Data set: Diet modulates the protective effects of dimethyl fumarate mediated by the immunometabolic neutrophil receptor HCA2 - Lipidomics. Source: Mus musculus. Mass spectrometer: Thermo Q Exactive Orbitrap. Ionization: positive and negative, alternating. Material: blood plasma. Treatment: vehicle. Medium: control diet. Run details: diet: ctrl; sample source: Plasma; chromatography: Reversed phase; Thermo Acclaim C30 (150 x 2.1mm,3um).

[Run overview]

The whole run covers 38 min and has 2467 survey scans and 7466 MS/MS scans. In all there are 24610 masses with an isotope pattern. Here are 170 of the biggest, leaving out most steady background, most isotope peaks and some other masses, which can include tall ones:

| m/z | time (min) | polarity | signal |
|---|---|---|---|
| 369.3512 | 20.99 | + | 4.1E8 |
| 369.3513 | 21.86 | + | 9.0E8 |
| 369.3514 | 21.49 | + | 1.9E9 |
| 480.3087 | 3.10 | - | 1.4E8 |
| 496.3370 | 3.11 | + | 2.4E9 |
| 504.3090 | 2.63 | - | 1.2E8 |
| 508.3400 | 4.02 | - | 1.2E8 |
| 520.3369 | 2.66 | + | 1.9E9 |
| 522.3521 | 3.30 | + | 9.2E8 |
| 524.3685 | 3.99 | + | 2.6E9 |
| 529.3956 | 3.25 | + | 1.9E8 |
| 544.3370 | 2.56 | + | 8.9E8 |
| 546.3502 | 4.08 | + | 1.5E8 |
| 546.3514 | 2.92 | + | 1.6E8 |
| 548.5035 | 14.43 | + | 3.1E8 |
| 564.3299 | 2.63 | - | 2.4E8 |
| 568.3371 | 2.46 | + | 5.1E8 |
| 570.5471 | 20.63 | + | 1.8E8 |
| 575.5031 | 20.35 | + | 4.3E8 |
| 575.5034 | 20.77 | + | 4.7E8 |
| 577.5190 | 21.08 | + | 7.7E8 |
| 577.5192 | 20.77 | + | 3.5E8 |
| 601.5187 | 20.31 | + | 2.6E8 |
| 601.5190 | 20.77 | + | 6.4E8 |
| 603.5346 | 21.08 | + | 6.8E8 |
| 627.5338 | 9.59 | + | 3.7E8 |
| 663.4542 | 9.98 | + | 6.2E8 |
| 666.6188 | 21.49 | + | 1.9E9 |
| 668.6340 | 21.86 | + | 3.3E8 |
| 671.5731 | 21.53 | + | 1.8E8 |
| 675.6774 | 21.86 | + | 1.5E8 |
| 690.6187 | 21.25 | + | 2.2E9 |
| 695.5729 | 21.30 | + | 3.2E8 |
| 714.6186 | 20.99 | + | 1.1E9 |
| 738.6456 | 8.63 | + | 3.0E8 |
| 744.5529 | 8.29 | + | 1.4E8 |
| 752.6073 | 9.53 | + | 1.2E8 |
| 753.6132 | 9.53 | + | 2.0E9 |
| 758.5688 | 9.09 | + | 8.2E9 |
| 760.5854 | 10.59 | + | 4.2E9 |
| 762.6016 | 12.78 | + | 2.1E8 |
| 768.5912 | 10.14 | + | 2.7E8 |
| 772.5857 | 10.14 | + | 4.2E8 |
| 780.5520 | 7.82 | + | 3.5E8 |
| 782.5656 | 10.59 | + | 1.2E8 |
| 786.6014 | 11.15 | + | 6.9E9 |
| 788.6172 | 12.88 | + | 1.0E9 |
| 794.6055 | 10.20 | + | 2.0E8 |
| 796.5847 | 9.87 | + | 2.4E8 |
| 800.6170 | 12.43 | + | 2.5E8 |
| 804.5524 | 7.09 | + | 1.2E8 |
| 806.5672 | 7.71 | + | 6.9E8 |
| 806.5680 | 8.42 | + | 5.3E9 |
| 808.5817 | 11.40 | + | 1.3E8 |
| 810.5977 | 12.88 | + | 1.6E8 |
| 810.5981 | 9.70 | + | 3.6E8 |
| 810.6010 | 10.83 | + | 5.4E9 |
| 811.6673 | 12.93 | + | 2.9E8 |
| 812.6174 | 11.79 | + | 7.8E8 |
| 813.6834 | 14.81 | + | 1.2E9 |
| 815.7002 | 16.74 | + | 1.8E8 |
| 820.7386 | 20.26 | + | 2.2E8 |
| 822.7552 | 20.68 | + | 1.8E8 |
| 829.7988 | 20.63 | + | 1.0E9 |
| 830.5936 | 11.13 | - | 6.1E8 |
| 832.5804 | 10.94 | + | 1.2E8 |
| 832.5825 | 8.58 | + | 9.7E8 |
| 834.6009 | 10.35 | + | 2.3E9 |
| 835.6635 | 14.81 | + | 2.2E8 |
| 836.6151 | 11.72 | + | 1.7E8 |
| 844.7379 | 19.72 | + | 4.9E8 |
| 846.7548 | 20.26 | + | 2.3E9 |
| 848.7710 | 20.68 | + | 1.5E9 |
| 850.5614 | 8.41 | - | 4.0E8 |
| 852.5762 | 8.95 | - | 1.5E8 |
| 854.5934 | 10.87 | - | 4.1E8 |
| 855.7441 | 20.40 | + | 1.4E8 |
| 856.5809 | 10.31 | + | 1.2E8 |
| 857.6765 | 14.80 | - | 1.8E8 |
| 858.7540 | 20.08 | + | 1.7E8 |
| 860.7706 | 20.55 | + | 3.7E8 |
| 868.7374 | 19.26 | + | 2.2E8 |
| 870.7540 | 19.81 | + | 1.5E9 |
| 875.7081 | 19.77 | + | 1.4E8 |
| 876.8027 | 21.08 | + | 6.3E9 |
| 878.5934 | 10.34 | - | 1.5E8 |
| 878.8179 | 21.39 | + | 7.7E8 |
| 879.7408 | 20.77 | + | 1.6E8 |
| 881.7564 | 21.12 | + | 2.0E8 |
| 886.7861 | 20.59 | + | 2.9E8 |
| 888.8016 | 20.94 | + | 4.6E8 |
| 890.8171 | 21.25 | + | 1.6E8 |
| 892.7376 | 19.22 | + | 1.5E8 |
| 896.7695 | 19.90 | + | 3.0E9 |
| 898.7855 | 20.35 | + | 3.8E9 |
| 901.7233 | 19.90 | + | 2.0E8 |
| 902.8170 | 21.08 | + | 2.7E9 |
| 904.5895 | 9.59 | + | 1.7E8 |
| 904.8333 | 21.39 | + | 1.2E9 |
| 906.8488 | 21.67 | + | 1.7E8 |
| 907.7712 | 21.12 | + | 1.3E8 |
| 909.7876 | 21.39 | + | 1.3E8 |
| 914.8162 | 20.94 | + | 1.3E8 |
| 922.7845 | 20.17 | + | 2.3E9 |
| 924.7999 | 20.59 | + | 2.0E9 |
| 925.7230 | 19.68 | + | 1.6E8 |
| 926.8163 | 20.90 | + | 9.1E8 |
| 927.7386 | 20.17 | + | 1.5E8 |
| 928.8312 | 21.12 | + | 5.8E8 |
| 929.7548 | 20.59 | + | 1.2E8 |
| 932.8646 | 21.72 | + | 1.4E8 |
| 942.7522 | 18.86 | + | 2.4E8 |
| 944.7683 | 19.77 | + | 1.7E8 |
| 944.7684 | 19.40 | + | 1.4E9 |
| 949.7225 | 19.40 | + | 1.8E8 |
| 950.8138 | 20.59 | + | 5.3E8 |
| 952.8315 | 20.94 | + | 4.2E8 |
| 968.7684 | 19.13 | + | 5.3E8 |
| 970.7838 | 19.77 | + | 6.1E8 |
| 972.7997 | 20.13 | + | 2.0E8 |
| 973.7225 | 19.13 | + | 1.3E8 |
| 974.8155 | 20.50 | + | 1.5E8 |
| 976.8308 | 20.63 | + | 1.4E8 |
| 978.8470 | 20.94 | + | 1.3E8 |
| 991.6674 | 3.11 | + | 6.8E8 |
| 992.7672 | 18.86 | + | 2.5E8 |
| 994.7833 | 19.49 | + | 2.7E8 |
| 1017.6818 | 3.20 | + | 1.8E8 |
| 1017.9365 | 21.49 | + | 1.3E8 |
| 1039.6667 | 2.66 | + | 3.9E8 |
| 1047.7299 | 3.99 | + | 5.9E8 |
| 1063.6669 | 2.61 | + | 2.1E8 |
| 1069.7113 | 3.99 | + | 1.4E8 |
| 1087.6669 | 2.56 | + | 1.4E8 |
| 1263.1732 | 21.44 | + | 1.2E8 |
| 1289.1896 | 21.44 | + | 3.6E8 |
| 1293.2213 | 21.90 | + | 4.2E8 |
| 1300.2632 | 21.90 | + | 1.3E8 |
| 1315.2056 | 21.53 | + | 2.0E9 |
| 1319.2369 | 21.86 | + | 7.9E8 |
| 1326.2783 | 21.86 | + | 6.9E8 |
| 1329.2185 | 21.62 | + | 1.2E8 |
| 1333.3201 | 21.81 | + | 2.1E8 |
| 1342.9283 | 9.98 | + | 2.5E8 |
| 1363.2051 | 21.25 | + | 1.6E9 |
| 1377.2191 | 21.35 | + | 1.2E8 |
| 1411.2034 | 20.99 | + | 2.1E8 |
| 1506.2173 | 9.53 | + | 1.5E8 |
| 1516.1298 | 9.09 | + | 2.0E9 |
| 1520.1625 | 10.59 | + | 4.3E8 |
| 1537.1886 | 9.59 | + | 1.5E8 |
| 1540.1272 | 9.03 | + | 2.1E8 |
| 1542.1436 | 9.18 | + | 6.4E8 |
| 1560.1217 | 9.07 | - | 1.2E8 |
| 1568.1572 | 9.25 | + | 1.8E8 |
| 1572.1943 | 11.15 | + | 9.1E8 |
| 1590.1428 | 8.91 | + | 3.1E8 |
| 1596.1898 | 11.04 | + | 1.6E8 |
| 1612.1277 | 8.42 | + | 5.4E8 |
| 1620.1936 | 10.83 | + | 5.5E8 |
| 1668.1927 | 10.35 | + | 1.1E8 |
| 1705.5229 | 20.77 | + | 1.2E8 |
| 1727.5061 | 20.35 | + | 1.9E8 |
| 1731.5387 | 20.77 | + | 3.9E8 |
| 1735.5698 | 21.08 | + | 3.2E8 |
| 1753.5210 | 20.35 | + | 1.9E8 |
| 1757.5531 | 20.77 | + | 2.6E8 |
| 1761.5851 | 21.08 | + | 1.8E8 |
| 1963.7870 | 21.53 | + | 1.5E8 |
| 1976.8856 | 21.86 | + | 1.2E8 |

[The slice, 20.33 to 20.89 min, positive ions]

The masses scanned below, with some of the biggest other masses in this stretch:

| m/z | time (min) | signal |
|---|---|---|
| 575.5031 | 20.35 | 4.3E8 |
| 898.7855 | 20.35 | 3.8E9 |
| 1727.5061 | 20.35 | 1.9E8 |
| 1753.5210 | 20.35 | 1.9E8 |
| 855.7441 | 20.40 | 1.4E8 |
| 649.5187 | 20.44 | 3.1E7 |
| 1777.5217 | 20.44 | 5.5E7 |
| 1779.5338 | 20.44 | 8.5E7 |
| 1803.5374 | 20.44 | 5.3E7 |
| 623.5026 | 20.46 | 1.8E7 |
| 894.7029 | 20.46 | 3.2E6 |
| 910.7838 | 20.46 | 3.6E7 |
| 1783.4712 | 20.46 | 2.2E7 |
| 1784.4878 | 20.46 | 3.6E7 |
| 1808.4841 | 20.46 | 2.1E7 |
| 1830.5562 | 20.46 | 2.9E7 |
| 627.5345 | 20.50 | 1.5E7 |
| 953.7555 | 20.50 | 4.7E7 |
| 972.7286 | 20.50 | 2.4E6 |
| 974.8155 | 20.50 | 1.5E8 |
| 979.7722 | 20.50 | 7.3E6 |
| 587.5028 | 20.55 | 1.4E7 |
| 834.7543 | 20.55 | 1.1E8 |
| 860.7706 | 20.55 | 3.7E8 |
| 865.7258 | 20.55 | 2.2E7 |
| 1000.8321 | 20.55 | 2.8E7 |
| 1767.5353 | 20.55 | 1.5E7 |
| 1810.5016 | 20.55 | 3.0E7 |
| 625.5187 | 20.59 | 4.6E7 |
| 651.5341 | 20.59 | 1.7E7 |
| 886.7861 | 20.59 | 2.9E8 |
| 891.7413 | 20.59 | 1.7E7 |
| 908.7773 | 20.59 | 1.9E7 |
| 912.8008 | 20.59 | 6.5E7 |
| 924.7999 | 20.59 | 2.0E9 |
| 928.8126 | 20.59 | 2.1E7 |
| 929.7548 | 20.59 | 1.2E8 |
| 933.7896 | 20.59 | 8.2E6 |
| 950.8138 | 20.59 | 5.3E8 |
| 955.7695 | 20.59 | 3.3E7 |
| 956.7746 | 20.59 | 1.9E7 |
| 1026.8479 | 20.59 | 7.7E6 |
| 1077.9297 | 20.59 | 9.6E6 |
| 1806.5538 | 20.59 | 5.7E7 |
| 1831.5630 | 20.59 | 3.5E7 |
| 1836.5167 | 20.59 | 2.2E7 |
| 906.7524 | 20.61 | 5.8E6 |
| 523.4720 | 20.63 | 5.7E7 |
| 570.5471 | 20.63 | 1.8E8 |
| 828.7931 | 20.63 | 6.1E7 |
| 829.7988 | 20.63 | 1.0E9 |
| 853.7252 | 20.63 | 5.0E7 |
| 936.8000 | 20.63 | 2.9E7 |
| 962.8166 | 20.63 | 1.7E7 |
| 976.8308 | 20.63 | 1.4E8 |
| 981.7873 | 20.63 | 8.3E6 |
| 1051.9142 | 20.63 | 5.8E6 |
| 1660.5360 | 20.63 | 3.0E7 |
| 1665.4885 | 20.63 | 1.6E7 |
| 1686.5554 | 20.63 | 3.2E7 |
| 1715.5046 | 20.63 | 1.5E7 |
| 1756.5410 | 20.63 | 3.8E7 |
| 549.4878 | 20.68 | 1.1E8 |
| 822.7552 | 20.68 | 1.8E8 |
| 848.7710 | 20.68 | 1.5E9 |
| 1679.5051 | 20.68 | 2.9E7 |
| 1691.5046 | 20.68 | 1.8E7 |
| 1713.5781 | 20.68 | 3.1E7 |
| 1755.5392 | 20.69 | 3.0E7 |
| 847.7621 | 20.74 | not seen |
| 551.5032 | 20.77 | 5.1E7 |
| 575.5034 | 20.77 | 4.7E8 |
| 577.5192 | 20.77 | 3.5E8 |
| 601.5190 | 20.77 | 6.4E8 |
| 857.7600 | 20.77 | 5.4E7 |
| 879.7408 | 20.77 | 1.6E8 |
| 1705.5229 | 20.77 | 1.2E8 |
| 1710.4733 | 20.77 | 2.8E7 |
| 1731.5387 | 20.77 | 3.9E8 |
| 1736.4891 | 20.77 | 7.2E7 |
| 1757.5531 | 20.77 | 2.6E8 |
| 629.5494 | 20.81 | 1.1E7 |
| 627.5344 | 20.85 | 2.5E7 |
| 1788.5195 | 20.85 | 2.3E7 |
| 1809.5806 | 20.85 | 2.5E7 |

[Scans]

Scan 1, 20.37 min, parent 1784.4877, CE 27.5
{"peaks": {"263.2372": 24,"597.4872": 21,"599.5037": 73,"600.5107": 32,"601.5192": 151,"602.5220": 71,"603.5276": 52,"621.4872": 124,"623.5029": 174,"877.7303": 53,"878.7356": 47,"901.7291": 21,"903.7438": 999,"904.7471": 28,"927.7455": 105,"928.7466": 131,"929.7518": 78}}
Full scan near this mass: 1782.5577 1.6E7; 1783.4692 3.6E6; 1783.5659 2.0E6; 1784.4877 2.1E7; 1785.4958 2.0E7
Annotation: The ion is C114H200NaO12+. This ion alone may not settle the call. Much of the strong signal is not assigned to this ion.

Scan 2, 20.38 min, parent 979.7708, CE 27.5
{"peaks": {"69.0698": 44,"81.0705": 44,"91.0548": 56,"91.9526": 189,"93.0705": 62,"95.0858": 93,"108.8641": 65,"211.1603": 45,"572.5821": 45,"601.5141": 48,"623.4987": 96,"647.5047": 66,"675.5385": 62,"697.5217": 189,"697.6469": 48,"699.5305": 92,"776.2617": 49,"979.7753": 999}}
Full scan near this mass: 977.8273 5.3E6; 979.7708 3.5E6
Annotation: Tentative composition C63H104NaO6+. This scan alone may not settle the call.
Fragment ions: 69.0698 = C5H9+; 81.0705 = C6H9+; 91.0548 = C7H7+; 93.0705 = C7H9+; 95.0858 = C7H11+; 601.5141 = C37H70NaO4+; 623.4987 = C39H68NaO4+; 699.5305 = C45H72NaO4+; 979.7753 = C63H104NaO6+ (precursor)

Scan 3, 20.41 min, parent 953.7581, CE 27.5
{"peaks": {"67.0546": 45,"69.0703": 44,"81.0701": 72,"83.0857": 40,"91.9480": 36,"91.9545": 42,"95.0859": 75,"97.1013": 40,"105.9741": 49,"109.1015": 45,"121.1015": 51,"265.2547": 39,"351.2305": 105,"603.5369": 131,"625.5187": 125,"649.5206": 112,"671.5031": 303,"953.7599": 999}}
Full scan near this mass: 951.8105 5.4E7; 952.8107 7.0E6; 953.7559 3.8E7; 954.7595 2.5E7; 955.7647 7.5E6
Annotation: Tentative composition C61H102NaO6+.
Fragment ions: 67.0546 = C5H7+; 69.0703 = C5H9+; 81.0701 = C6H9+; 83.0857 = C6H11+; 95.0859 = C7H11+; 97.1013 = C7H13+; 109.1015 = C8H13+; 121.1015 = C9H13+; 265.2547 = C18H33O+; 953.7599 = C61H102NaO6+ (precursor)

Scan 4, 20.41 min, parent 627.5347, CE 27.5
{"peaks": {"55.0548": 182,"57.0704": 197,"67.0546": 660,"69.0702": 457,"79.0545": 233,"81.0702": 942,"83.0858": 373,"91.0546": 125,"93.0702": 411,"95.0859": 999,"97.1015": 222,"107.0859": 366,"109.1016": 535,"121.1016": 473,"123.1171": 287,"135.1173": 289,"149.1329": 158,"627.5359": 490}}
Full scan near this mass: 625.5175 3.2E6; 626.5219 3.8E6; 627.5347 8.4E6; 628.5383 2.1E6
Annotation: Ion C41H71O4+, likely [M+H-H2O]+ of C41H72O5; structure open.
Fragment ions: 55.0548 = C4H7+; 57.0704 = C4H9+; 67.0546 = C5H7+; 69.0702 = C5H9+; 79.0545 = C6H7+; 81.0702 = C6H9+; 83.0858 = C6H11+; 91.0546 = C7H7+; 93.0702 = C7H9+; 95.0859 = C7H11+; 97.1015 = C7H13+; 107.0859 = C8H11+; 109.1016 = C8H13+; 121.1016 = C9H13+; 123.1171 = C9H15+; 135.1173 = C10H15+; 149.1329 = C11H17+; 627.5359 = C41H71O4+ (precursor)

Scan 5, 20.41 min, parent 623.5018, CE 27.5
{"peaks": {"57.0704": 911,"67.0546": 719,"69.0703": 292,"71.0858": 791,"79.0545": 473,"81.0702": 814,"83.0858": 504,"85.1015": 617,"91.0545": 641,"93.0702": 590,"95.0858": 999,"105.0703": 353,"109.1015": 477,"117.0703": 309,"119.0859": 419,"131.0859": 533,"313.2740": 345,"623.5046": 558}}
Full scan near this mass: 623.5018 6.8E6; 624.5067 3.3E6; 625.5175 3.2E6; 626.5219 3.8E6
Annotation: Tentative composition C41H67O4+.
Fragment ions: 57.0704 = C4H9+; 67.0546 = C5H7+; 69.0703 = C5H9+; 71.0858 = C5H11+; 79.0545 = C6H7+; 81.0702 = C6H9+; 83.0858 = C6H11+; 85.1015 = C6H13+; 91.0545 = C7H7+; 93.0702 = C7H9+; 95.0858 = C7H11+; 105.0703 = C8H9+; 109.1015 = C8H13+; 117.0703 = C9H9+; 119.0859 = C9H11+; 131.0859 = C10H11+; 313.2740 = C19H37O3+; 623.5046 = C41H67O4+ (precursor)

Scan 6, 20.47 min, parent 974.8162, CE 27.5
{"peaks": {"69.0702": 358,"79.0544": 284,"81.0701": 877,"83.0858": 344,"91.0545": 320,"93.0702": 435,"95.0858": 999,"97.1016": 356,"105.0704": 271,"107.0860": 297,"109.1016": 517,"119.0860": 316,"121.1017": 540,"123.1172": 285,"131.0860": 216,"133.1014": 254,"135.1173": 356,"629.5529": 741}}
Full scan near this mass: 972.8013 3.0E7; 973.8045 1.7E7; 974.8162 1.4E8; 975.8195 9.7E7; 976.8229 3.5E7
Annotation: Tentative composition C63H108NO6+.
Fragment ions: 69.0702 = C5H9+; 79.0544 = C6H7+; 81.0701 = C6H9+; 83.0858 = C6H11+; 91.0545 = C7H7+; 93.0702 = C7H9+; 95.0858 = C7H11+; 97.1016 = C7H13+; 105.0704 = C8H9+; 107.0860 = C8H11+; 109.1016 = C8H13+; 119.0860 = C9H11+; 121.1017 = C9H13+; 123.1172 = C9H15+; 131.0860 = C10H11+; 133.1014 = C10H13+; 135.1173 = C10H15+; 629.5529 = C41H73O4+

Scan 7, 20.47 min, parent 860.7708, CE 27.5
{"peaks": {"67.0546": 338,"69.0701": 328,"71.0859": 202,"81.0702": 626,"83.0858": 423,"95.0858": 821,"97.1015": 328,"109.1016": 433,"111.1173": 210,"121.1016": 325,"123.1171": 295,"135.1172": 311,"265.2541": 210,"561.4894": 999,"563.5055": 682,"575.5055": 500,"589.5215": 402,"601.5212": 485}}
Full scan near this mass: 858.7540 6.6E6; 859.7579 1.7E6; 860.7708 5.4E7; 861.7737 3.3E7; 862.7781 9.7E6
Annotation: [M+NH4]+ of TG 51:3, C54H98O6 (rule-based lipid annotation).
Fragment ions: 67.0546 = C5H7+; 69.0701 = C5H9+; 71.0859 = C5H11+; 81.0702 = C6H9+; 83.0858 = C6H11+; 95.0858 = C7H11+; 97.1015 = C7H13+; 109.1016 = C8H13+; 111.1173 = C8H15+; 121.1016 = C9H13+; 123.1171 = C9H15+; 135.1172 = C10H15+; 265.2541 = C18H33O+; 561.4894 = C36H65O4+; 563.5055 = C36H67O4+; 575.5055 = C37H67O4+; 589.5215 = C38H69O4+; 601.5212 = C39H69O4+

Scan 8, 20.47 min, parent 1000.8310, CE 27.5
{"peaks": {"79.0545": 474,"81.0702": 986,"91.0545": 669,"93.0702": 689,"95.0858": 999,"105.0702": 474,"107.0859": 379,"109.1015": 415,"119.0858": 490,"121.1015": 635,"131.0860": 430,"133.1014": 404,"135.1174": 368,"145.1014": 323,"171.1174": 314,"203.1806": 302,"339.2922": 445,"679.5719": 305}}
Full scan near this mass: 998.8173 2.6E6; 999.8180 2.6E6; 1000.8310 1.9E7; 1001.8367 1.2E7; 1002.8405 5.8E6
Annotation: The ion is C65H110NO6+.
Fragment ions: 79.0545 = C6H7+; 81.0702 = C6H9+; 91.0545 = C7H7+; 93.0702 = C7H9+; 95.0858 = C7H11+; 105.0702 = C8H9+; 107.0859 = C8H11+; 109.1015 = C8H13+; 119.0858 = C9H11+; 121.1015 = C9H13+; 131.0860 = C10H11+; 133.1014 = C10H13+; 135.1174 = C10H15+; 145.1014 = C11H13+; 171.1174 = C13H15+; 203.1806 = C15H23+; 339.2922 = C21H39O3+

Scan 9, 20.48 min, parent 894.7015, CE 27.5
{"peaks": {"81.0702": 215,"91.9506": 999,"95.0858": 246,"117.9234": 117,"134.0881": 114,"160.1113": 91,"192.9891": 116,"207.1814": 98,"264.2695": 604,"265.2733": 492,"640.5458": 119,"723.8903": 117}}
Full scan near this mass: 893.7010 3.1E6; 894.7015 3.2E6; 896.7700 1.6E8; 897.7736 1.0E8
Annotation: By mass alone: 95.0858 C7H11+, 81.0702 C6H9+. No confident formula. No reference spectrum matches.

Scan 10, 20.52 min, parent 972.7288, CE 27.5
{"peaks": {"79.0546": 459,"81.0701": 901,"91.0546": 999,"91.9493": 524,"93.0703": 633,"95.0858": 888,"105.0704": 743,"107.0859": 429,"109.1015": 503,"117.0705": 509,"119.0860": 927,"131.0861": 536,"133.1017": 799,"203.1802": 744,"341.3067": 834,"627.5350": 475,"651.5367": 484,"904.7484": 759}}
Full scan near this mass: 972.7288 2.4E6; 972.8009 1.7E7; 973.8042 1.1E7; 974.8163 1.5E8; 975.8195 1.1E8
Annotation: By mass alone: 133.1017 C10H13+, 131.0861 C10H11+, 119.0860 C9H11+, 117.0705 C9H9+, 109.1015 C8H13+, 107.0859 C8H11+, 105.0704 C8H9+, 95.0858 C7H11+, 93.0703 C7H9+, 91.0546 C7H7+, 81.0701 C6H9+, 79.0546 C6H7+. No confident formula. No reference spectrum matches. The spectrum may be mixed.

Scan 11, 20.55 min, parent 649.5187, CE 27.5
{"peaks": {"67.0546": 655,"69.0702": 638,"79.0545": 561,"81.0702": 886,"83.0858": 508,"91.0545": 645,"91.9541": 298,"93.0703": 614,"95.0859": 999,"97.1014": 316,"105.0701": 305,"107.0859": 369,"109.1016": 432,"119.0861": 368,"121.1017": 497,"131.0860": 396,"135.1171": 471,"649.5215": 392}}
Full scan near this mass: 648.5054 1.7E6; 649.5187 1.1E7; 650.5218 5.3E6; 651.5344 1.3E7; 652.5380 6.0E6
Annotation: Elutes with scan 3, which has this ion among its fragments, so it may be a piece formed before the scan. Going by this scan only: Ion C43H69O4+, likely [M+H-H2O]+ of C43H70O5; structure open.
Fragment ions: 67.0546 = C5H7+; 69.0702 = C5H9+; 79.0545 = C6H7+; 81.0702 = C6H9+; 83.0858 = C6H11+; 91.0545 = C7H7+; 93.0703 = C7H9+; 95.0859 = C7H11+; 97.1014 = C7H13+; 105.0701 = C8H9+; 107.0859 = C8H11+; 109.1016 = C8H13+; 119.0861 = C9H11+; 121.1017 = C9H13+; 131.0860 = C10H11+; 135.1171 = C10H15+; 649.5215 = C43H69O4+ (precursor)

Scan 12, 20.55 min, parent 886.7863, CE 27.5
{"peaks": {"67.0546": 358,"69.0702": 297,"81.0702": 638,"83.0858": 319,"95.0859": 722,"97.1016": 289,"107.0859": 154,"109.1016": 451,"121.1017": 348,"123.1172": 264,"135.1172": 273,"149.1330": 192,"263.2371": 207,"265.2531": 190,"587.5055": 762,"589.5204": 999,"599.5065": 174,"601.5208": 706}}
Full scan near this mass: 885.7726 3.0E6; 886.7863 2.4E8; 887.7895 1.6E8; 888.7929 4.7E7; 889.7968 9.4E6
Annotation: [M+NH4]+ of TG 53:4, C56H100O6 (rule-based lipid annotation). Only the total of carbons and double bonds is known.
Fragment ions: 67.0546 = C5H7+; 69.0702 = C5H9+; 81.0702 = C6H9+; 83.0858 = C6H11+; 95.0859 = C7H11+; 97.1016 = C7H13+; 107.0859 = C8H11+; 109.1016 = C8H13+; 121.1017 = C9H13+; 123.1172 = C9H15+; 135.1172 = C10H15+; 149.1330 = C11H17+; 263.2371 = C18H31O+; 265.2531 = C18H33O+; 587.5055 = C38H67O4+; 589.5204 = C38H69O4+; 599.5065 = C39H67O4+; 601.5208 = C39H69O4+

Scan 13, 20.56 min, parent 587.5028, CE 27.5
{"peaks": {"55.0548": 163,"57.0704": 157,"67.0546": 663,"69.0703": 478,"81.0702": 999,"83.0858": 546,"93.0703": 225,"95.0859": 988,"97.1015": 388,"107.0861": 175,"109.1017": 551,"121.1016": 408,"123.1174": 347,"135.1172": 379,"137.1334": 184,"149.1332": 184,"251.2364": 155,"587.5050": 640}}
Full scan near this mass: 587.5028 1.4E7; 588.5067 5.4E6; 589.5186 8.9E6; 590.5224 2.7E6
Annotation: Tentative composition C38H67O4+.
Fragment ions: 55.0548 = C4H7+; 57.0704 = C4H9+; 67.0546 = C5H7+; 69.0703 = C5H9+; 81.0702 = C6H9+; 83.0858 = C6H11+; 93.0703 = C7H9+; 95.0859 = C7H11+; 97.1015 = C7H13+; 107.0861 = C8H11+; 109.1017 = C8H13+; 121.1016 = C9H13+; 123.1174 = C9H15+; 135.1172 = C10H15+; 137.1334 = C10H17+; 149.1332 = C11H17+; 251.2364 = C17H31O+; 587.5050 = C38H67O4+ (precursor)

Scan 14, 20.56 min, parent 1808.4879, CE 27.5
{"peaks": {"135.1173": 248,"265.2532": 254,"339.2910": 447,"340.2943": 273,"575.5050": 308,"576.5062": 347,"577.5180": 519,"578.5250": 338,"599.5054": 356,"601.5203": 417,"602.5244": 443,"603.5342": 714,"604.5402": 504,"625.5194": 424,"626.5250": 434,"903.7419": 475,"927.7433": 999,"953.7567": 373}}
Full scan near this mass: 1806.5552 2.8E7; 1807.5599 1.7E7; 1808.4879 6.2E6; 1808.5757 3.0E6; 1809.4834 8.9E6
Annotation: Tentative composition C116H200NaO12+. This ion alone may not settle the call. Much of the strong signal is not assigned to this ion.

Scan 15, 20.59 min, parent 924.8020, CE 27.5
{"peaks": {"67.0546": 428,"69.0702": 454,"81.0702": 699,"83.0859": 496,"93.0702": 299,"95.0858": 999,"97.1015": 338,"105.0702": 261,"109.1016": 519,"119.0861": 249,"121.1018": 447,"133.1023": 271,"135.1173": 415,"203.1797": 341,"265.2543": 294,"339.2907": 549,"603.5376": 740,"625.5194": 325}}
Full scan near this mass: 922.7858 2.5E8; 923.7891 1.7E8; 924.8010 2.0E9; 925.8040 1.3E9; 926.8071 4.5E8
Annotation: Lipid: TG 56:6 (C59H102O6, [M+NH4]+).
Fragment ions: 67.0546 = C5H7+; 69.0702 = C5H9+; 81.0702 = C6H9+; 83.0859 = C6H11+; 93.0702 = C7H9+; 95.0858 = C7H11+; 97.1015 = C7H13+; 105.0702 = C8H9+; 109.1016 = C8H13+; 119.0861 = C9H11+; 121.1018 = C9H13+; 133.1023 = C10H13+; 135.1173 = C10H15+; 203.1797 = C15H23+; 265.2543 = C18H33O+; 339.2907 = C21H39O3+; 603.5376 = C39H71O4+; 625.5194 = C41H69O4+

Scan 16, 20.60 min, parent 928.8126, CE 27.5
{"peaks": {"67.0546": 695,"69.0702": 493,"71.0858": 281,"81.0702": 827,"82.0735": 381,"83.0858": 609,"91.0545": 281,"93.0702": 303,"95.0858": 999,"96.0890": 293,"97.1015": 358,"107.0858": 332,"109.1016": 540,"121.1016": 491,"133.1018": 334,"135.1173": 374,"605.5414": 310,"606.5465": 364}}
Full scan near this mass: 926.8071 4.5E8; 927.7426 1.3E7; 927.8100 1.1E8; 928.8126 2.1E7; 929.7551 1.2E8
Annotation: By mass alone: 135.1173 C10H15+, 133.1018 C10H13+, 121.1016 C9H13+, 109.1016 C8H13+, 107.0858 C8H11+, 97.1015 C7H13+, 95.0858 C7H11+, 93.0702 C7H9+, 91.0545 C7H7+, 83.0858 C6H11+, 81.0702 C6H9+, 71.0858 C5H11+, 69.0702 C5H9+, 67.0546 C5H7+. No confident formula. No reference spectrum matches.

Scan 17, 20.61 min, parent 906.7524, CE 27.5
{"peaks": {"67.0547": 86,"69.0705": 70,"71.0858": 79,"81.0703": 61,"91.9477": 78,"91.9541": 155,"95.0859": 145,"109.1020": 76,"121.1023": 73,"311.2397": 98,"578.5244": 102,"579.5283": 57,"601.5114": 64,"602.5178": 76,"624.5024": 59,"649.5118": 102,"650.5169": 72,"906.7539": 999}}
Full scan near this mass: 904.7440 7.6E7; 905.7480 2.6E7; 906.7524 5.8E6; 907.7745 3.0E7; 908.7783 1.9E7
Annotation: Tentative composition C58H100NO6+. This scan alone may not settle the call.
Fragment ions: 67.0547 = C5H7+; 69.0705 = C5H9+; 71.0858 = C5H11+; 81.0703 = C6H9+; 95.0859 = C7H11+; 109.1020 = C8H13+; 121.1023 = C9H13+; 311.2397 = C22H31O+; 601.5114 = C38H67NO4+•; 602.5178 = C38H68NO4+; 624.5024 = C40H66NO4+; 649.5118 = C42H67NO4+•; 650.5169 = C42H68NO4+; 906.7539 = C58H100NO6+ (precursor)

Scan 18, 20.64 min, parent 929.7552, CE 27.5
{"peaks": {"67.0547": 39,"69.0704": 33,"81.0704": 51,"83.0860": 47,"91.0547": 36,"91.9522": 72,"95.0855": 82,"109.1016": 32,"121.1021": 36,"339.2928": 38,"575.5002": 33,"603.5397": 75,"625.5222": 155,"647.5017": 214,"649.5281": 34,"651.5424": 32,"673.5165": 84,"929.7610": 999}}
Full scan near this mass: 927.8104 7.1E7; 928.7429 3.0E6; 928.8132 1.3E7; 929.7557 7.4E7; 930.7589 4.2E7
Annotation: Appears at about the same time as scan 15, and together they fit one molecule, C59H102O6, as [M+NH4]+ there and [M+Na]+ here. That would make the ion C59H102NaO6+.
Fragment ions: 67.0547 = C5H7+; 69.0704 = C5H9+; 81.0704 = C6H9+; 83.0860 = C6H11+; 91.0547 = C7H7+; 95.0855 = C7H11+; 109.1016 = C8H13+; 121.1021 = C9H13+; 339.2928 = C21H39O3+; 575.5002 = C35H68NaO4+; 603.5397 = C39H71O4+; 673.5165 = C43H70NaO4+; 929.7610 = C59H102NaO6+ (precursor)

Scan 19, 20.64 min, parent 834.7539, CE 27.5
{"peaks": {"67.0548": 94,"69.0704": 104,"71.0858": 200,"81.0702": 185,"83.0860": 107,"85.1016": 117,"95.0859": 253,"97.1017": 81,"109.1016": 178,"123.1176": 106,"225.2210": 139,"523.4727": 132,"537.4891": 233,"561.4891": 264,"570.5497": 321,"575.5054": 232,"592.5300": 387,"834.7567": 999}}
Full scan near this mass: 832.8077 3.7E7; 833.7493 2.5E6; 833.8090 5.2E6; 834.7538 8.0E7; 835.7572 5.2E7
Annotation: Tentative composition C52H100NO6+.
Fragment ions: 67.0548 = C5H7+; 69.0704 = C5H9+; 71.0858 = C5H11+; 81.0702 = C6H9+; 83.0860 = C6H11+; 85.1016 = C6H13+; 95.0859 = C7H11+; 97.1017 = C7H13+; 109.1016 = C8H13+; 123.1176 = C9H15+; 225.2210 = C15H29O+; 523.4727 = C33H63O4+; 537.4891 = C34H65O4+; 561.4891 = C36H65O4+; 570.5497 = C35H72NO4+; 575.5054 = C37H67O4+; 592.5300 = C37H70NO4+; 834.7567 = C52H100NO6+ (precursor)

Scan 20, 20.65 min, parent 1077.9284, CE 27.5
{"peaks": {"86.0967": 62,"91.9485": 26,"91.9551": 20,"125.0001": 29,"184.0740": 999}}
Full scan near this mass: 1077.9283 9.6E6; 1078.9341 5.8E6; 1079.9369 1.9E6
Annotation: Tentative composition C65H126N2O7P+.
Fragment ions: 86.0967 = C5H12N+; 184.0740 = C5H15NO4P+

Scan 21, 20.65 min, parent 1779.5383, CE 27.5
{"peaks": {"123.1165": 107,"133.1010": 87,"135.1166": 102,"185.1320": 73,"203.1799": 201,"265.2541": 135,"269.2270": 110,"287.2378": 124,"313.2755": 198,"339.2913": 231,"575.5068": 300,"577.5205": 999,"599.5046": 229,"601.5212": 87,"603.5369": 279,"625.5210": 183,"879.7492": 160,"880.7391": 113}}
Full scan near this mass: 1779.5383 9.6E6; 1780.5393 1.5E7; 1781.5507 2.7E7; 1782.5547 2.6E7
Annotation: The ion is C114H204NO12+. This ion alone may not settle the call. Much of the strong signal is not assigned to this ion.

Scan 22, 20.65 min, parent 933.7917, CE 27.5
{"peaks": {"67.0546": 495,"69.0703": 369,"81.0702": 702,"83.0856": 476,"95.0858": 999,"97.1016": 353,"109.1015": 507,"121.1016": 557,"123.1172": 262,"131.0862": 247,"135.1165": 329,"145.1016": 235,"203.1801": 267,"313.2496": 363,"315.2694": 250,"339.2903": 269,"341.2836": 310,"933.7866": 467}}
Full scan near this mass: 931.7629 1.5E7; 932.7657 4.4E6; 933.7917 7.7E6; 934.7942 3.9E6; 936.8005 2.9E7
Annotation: Tentative composition C61H105O6+.
Fragment ions: 67.0546 = C5H7+; 69.0703 = C5H9+; 81.0702 = C6H9+; 83.0856 = C6H11+; 95.0858 = C7H11+; 97.1016 = C7H13+; 109.1015 = C8H13+; 121.1016 = C9H13+; 123.1172 = C9H15+; 131.0862 = C10H11+; 135.1165 = C10H15+; 145.1016 = C11H13+; 203.1801 = C15H23+; 315.2694 = C22H35O+; 339.2903 = C21H39O3+; 341.2836 = C24H37O+; 933.7866 = C61H105O6+ (precursor)

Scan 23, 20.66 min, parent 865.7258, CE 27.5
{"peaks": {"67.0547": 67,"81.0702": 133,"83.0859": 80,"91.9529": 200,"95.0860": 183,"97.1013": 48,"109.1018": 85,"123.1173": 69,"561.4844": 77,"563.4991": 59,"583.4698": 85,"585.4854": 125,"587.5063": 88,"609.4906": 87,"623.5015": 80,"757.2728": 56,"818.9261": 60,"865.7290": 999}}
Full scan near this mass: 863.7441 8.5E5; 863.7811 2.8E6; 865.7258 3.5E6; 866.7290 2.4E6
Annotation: Comes out with scan 7, and together they fit one molecule, C54H98O6, as [M+NH4]+ there and [M+Na]+ here. The ion is then C54H98NaO6+.
Fragment ions: 67.0547 = C5H7+; 81.0702 = C6H9+; 83.0859 = C6H11+; 95.0860 = C7H11+; 97.1013 = C7H13+; 109.1018 = C8H13+; 123.1173 = C9H15+; 561.4844 = C34H66NaO4+; 563.4991 = C34H68NaO4+; 609.4906 = C38H66NaO4+; 623.5015 = C39H68NaO4+; 865.7290 = C54H98NaO6+ (precursor)

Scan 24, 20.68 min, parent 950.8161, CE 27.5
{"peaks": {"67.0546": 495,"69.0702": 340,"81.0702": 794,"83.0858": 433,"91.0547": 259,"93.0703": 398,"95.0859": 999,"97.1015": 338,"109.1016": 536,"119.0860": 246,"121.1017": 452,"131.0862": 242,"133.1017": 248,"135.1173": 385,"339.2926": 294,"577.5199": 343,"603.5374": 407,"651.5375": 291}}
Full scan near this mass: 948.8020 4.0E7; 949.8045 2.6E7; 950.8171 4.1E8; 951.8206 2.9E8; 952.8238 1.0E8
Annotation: Comes out with scan 22, and together they fit one molecule, C61H104O6, as [M+H]+ there and [M+NH4]+ here. That would make the ion C61H108NO6+.
Fragment ions: 67.0546 = C5H7+; 69.0702 = C5H9+; 81.0702 = C6H9+; 83.0858 = C6H11+; 91.0547 = C7H7+; 93.0703 = C7H9+; 95.0859 = C7H11+; 97.1015 = C7H13+; 109.1016 = C8H13+; 119.0860 = C9H11+; 121.1017 = C9H13+; 131.0862 = C10H11+; 133.1017 = C10H13+; 135.1173 = C10H15+; 577.5199 = C37H69O4+; 603.5374 = C39H71O4+; 651.5375 = C43H71O4+

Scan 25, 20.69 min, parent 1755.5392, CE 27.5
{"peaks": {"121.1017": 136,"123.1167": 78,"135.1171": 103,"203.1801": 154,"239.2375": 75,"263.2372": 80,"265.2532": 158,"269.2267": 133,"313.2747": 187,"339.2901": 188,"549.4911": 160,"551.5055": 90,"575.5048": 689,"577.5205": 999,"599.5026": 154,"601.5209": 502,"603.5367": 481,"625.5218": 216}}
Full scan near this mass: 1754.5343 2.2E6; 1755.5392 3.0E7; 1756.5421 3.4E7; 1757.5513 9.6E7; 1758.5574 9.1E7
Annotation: The ion is C112H204NO12+. This ion alone may not settle the call. Much of the strong signal is not assigned to this ion.

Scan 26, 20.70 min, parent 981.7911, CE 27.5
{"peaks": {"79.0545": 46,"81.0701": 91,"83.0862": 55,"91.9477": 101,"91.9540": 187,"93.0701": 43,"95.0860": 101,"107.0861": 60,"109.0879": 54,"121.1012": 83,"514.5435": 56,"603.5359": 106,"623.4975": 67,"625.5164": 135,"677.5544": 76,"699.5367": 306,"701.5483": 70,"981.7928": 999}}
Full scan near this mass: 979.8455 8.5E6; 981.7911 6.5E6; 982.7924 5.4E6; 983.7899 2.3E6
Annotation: By mass alone: 121.1012 C9H13+, 107.0861 C8H11+, 95.0860 C7H11+, 93.0701 C7H9+, 83.0862 C6H11+, 81.0701 C6H9+, 79.0545 C6H7+. No confident formula. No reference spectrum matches.

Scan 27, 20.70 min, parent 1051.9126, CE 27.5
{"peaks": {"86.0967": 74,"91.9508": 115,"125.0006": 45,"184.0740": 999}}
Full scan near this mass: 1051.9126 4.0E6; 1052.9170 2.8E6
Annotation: Ion C63H124N2O7P+, likely [M+NH4]+ of C63H120NO7P; structure open.
Fragment ions: 86.0967 = C5H12N+; 125.0006 = C2H6O4P+; 184.0740 = C5H15NO4P+
Structure candidates for C63H123N2O7P [M+H]+, most likely first: CCCCCCCCC=CCCCCCCCCCCCCCC(=O)OC(C=CCCCCCCCCCCCCC)C(COP(=O)([O-])OCC[N+](C)(C)C)NC(=O)CCCCCCCCCCCCCCC 6%; CCCCCCCCC=CCCCCCCCCCCCC(=O)OC(C=CCCCCCCCCCCCCC)C(COP(=O)([O-])OCC[N+](C)(C)C)NC(=O)CCCCCCCCCCCCCCCCC 4%; other 90%

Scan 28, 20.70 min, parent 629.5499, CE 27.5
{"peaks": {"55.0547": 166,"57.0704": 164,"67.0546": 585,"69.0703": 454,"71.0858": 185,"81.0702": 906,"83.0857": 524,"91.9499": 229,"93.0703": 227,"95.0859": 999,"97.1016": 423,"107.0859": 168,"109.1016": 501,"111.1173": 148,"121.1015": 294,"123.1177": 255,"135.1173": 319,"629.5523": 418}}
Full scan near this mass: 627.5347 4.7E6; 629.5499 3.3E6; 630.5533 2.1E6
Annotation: Tentative composition C41H73O4+.
Fragment ions: 55.0547 = C4H7+; 57.0704 = C4H9+; 67.0546 = C5H7+; 69.0703 = C5H9+; 71.0858 = C5H11+; 81.0702 = C6H9+; 83.0857 = C6H11+; 93.0703 = C7H9+; 95.0859 = C7H11+; 97.1016 = C7H13+; 107.0859 = C8H11+; 109.1016 = C8H13+; 111.1173 = C8H15+; 121.1015 = C9H13+; 123.1177 = C9H15+; 135.1173 = C10H15+; 629.5523 = C41H73O4+ (precursor)

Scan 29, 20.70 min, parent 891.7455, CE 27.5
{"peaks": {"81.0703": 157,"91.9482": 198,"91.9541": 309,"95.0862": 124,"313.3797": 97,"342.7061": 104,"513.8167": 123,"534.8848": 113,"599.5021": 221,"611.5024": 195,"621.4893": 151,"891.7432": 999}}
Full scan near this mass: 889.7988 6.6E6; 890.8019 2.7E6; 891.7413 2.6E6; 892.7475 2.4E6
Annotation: Elutes with scan 12, and together they fit one molecule, C56H100O6, as [M+NH4]+ there and [M+Na]+ here. So this ion is probably C56H100NaO6+.

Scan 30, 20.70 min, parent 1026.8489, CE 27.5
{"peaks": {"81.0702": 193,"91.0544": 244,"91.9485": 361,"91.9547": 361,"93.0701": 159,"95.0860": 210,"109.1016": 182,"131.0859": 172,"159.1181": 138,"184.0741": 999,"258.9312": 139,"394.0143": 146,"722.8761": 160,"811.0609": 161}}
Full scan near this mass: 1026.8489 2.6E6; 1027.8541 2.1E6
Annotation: By mass alone: 159.1181 C12H15+, 131.0859 C10H11+, 109.1016 C8H13+, 95.0860 C7H11+, 93.0701 C7H9+, 91.0544 C7H7+, 81.0702 C6H9+. No confident formula. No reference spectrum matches.

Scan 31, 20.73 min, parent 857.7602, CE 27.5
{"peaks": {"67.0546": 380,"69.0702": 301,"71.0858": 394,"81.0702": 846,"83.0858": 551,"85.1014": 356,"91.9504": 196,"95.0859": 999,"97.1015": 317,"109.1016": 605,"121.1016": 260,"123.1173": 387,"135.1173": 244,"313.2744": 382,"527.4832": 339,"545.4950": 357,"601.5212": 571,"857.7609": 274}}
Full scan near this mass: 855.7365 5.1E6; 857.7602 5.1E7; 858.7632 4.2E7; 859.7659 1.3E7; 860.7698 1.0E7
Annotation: Ion C55H101O6+, likely [M+H]+ of C55H100O6; structure open.
Fragment ions: 67.0546 = C5H7+; 69.0702 = C5H9+; 71.0858 = C5H11+; 81.0702 = C6H9+; 83.0858 = C6H11+; 85.1014 = C6H13+; 95.0859 = C7H11+; 97.1015 = C7H13+; 109.1016 = C8H13+; 121.1016 = C9H13+; 123.1173 = C9H15+; 135.1173 = C10H15+; 313.2744 = C19H37O3+; 527.4832 = C36H63O2+; 545.4950 = C36H65O3+; 601.5212 = C39H69O4+; 857.7609 = C55H101O6+ (precursor)

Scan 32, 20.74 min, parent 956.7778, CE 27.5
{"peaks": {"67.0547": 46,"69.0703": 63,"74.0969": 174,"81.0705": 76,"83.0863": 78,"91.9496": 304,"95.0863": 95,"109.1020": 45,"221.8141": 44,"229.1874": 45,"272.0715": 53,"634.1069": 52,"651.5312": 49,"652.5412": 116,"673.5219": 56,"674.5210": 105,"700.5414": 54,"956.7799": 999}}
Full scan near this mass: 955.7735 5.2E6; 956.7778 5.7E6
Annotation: Tentative composition C61H104NaO6+. The selected precursor is its M+1 isotope peak.

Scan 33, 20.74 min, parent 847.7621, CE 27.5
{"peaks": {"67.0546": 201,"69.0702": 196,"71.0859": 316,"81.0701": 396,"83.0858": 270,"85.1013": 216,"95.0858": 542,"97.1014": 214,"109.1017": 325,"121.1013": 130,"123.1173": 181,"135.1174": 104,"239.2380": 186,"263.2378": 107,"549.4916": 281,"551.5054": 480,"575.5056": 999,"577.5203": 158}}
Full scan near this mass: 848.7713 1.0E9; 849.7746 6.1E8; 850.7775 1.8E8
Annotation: Tentative composition C53H100NO6+.

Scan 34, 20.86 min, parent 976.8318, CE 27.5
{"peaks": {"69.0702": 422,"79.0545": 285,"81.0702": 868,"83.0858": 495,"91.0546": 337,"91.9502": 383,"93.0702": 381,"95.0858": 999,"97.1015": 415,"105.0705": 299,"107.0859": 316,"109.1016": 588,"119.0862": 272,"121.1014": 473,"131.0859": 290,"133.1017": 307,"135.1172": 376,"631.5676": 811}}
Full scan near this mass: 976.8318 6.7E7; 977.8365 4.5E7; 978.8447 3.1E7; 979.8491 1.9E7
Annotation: [M+NH4]+ of TG 60:8, C63H106O6 (rule-based lipid annotation).
Fragment ions: 69.0702 = C5H9+; 79.0545 = C6H7+; 81.0702 = C6H9+; 83.0858 = C6H11+; 91.0546 = C7H7+; 93.0702 = C7H9+; 95.0858 = C7H11+; 97.1015 = C7H13+; 105.0705 = C8H9+; 107.0859 = C8H11+; 109.1016 = C8H13+; 119.0862 = C9H11+; 121.1014 = C9H13+; 131.0859 = C10H11+; 133.1017 = C10H13+; 135.1172 = C10H15+; 631.5676 = C41H75O4+

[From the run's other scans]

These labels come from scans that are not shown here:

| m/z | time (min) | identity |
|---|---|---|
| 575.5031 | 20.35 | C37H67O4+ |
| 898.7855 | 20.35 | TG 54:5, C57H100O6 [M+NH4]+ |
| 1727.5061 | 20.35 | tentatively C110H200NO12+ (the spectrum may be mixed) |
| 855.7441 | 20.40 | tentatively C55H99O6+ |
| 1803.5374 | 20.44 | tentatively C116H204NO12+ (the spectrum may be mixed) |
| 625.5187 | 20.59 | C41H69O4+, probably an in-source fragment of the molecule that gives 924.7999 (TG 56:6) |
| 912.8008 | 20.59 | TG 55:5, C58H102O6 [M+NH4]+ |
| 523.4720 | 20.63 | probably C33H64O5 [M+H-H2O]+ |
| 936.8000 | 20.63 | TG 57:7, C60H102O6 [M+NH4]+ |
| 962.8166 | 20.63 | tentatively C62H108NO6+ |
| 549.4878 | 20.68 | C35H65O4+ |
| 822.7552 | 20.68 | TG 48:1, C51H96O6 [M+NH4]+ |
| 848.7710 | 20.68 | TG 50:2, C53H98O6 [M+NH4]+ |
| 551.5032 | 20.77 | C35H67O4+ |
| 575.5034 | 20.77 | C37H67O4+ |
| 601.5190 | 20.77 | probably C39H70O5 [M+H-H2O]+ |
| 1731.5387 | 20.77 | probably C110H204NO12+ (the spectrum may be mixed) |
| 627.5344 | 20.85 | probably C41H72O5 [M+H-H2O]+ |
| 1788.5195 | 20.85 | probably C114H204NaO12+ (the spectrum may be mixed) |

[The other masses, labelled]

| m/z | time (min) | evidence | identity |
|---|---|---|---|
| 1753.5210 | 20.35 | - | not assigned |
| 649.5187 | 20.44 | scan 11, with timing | C43H69O4+, probably an in-source fragment of the molecule that gives 953.7555 (tentatively C61H102NaO6+) |
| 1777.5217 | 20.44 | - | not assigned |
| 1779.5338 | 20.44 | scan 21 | probably C114H204NO12+ (the spectrum may be mixed) |
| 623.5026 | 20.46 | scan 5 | tentatively C41H67O4+ |
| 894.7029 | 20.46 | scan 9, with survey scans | probably an isotope peak of 893.7018 |
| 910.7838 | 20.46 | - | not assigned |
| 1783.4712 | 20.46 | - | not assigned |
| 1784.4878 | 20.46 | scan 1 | probably C114H200NaO12+ (the spectrum may be mixed) |
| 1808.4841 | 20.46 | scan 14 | tentatively C116H200NaO12+ (the spectrum may be mixed) |
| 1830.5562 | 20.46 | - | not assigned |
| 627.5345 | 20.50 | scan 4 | probably C41H72O5 [M+H-H2O]+ |
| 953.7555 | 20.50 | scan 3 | tentatively C61H102NaO6+ |
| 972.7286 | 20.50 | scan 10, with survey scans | probably an isotope peak of 971.7290 |
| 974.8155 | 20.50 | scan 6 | tentatively C63H108NO6+ |
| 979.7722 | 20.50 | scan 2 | tentatively C63H104NaO6+ |
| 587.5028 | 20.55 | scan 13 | tentatively C38H67O4+ |
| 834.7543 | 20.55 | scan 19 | tentatively C52H100NO6+ |
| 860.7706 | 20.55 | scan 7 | TG 51:3, C54H98O6 [M+NH4]+ |
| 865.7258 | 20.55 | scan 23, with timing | probably [M+Na]+ of the molecule that gives 860.7706 (TG 51:3) |
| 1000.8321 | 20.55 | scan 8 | C65H110NO6+ |
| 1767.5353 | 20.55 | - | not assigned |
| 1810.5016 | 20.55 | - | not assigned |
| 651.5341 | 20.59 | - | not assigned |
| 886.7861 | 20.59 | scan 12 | TG 53:4, C56H100O6 [M+NH4]+ |
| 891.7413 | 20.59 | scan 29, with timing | probably [M+Na]+ of the molecule that gives 886.7861 (TG 53:4) |
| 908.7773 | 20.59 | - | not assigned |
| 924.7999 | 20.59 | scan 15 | TG 56:6, C59H102O6 [M+NH4]+ |
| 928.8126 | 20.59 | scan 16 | not assigned |
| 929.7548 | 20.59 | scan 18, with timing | probably [M+Na]+ of the molecule that gives 924.7999 (TG 56:6) |
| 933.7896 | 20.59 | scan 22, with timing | probably [M+H]+ of the molecule that gives 950.8138 (C61H104O6) |
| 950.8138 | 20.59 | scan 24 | C61H108NO6+, which with 933.7896 and 955.7695 fits [M+NH4]+ of C61H104O6 |
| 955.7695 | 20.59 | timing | probably [M+Na]+ of the molecule that gives 950.8138 (C61H104O6) |
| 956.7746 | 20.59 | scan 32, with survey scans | probably an isotope peak of 955.7695 |
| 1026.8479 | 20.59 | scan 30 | not assigned |
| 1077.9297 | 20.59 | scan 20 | tentatively C65H126N2O7P+ |
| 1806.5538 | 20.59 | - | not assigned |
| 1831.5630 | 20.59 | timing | probably [2M+NH4]+ of the molecule that gives 924.7999 (TG 56:6) |
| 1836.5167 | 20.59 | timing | probably [2M+Na]+ of the molecule that gives 924.7999 (TG 56:6) |
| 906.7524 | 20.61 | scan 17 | tentatively C58H100NO6+ |
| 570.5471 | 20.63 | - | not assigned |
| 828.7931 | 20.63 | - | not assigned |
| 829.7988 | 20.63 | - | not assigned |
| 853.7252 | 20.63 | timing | probably [M+Na]+ of the molecule that gives 848.7710 (TG 50:2) |
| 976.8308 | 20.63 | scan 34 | TG 60:8, C63H106O6 [M+NH4]+ |
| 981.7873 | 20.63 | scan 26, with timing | probably [M+Na]+ of the molecule that gives 976.8308 (TG 60:8) |
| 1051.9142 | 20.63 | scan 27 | probably C63H120NO7P [M+NH4]+ |
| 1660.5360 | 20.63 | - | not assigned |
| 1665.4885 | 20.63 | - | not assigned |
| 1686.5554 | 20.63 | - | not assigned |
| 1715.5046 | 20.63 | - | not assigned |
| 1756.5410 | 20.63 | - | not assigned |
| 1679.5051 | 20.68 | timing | probably [2M+NH4]+ of the molecule that gives 848.7710 (TG 50:2) |
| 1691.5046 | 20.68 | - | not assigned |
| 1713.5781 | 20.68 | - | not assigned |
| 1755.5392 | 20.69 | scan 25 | probably C112H204NO12+ (the spectrum may be mixed) |
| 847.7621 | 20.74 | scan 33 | perhaps an isotope peak of C53H100NO6+ (not in the survey scan, so doubtful) |
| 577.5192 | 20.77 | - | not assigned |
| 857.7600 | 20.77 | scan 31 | probably C55H100O6 [M+H]+ |
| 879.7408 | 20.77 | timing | probably [M+Na]+ of the molecule that gives 857.7600 (C55H100O6) |
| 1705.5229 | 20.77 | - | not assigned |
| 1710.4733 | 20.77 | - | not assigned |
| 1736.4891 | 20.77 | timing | probably [2M+Na]+ of the molecule that gives 857.7600 (C55H100O6) |
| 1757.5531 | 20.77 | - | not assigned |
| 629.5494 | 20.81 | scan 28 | tentatively C41H73O4+ |
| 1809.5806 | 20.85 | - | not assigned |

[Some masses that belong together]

- At 20.55 min, 2 masses probably come from one molecule, TG 51:3 (C54H98O6): 860.7706 [M+NH4]+ and 865.7258 [M+Na]+.
- At 20.59 min, 5 masses probably come from one molecule, TG 56:6 (C59H102O6): 924.7999 [M+NH4]+, 929.7548 [M+Na]+, 1836.5167 [2M+Na]+, 1831.5630 [2M+NH4]+ and 625.5187 fragment.
- At 20.59 min, 2 masses probably come from one molecule, TG 53:4 (C56H100O6): 886.7861 [M+NH4]+ and 891.7413 [M+Na]+.
- At 20.59 min, 3 masses probably come from one molecule, C61H104O6: 950.8138 [M+NH4]+, 933.7896 [M+H]+ and 955.7695 [M+Na]+.
- At 20.63 min, 2 masses probably come from one molecule, TG 60:8 (C63H106O6): 976.8308 [M+NH4]+ and 981.7873 [M+Na]+.
- At 20.68 min, 3 masses probably come from one molecule, TG 50:2 (C53H98O6): 848.7710 [M+NH4]+, 853.7252 [M+Na]+ and 1679.5051 [2M+NH4]+.
- At 20.77 min, 3 masses probably come from one molecule, C55H100O6: 857.7600 [M+H]+, 879.7408 [M+Na]+ and 1736.4891 [2M+Na]+.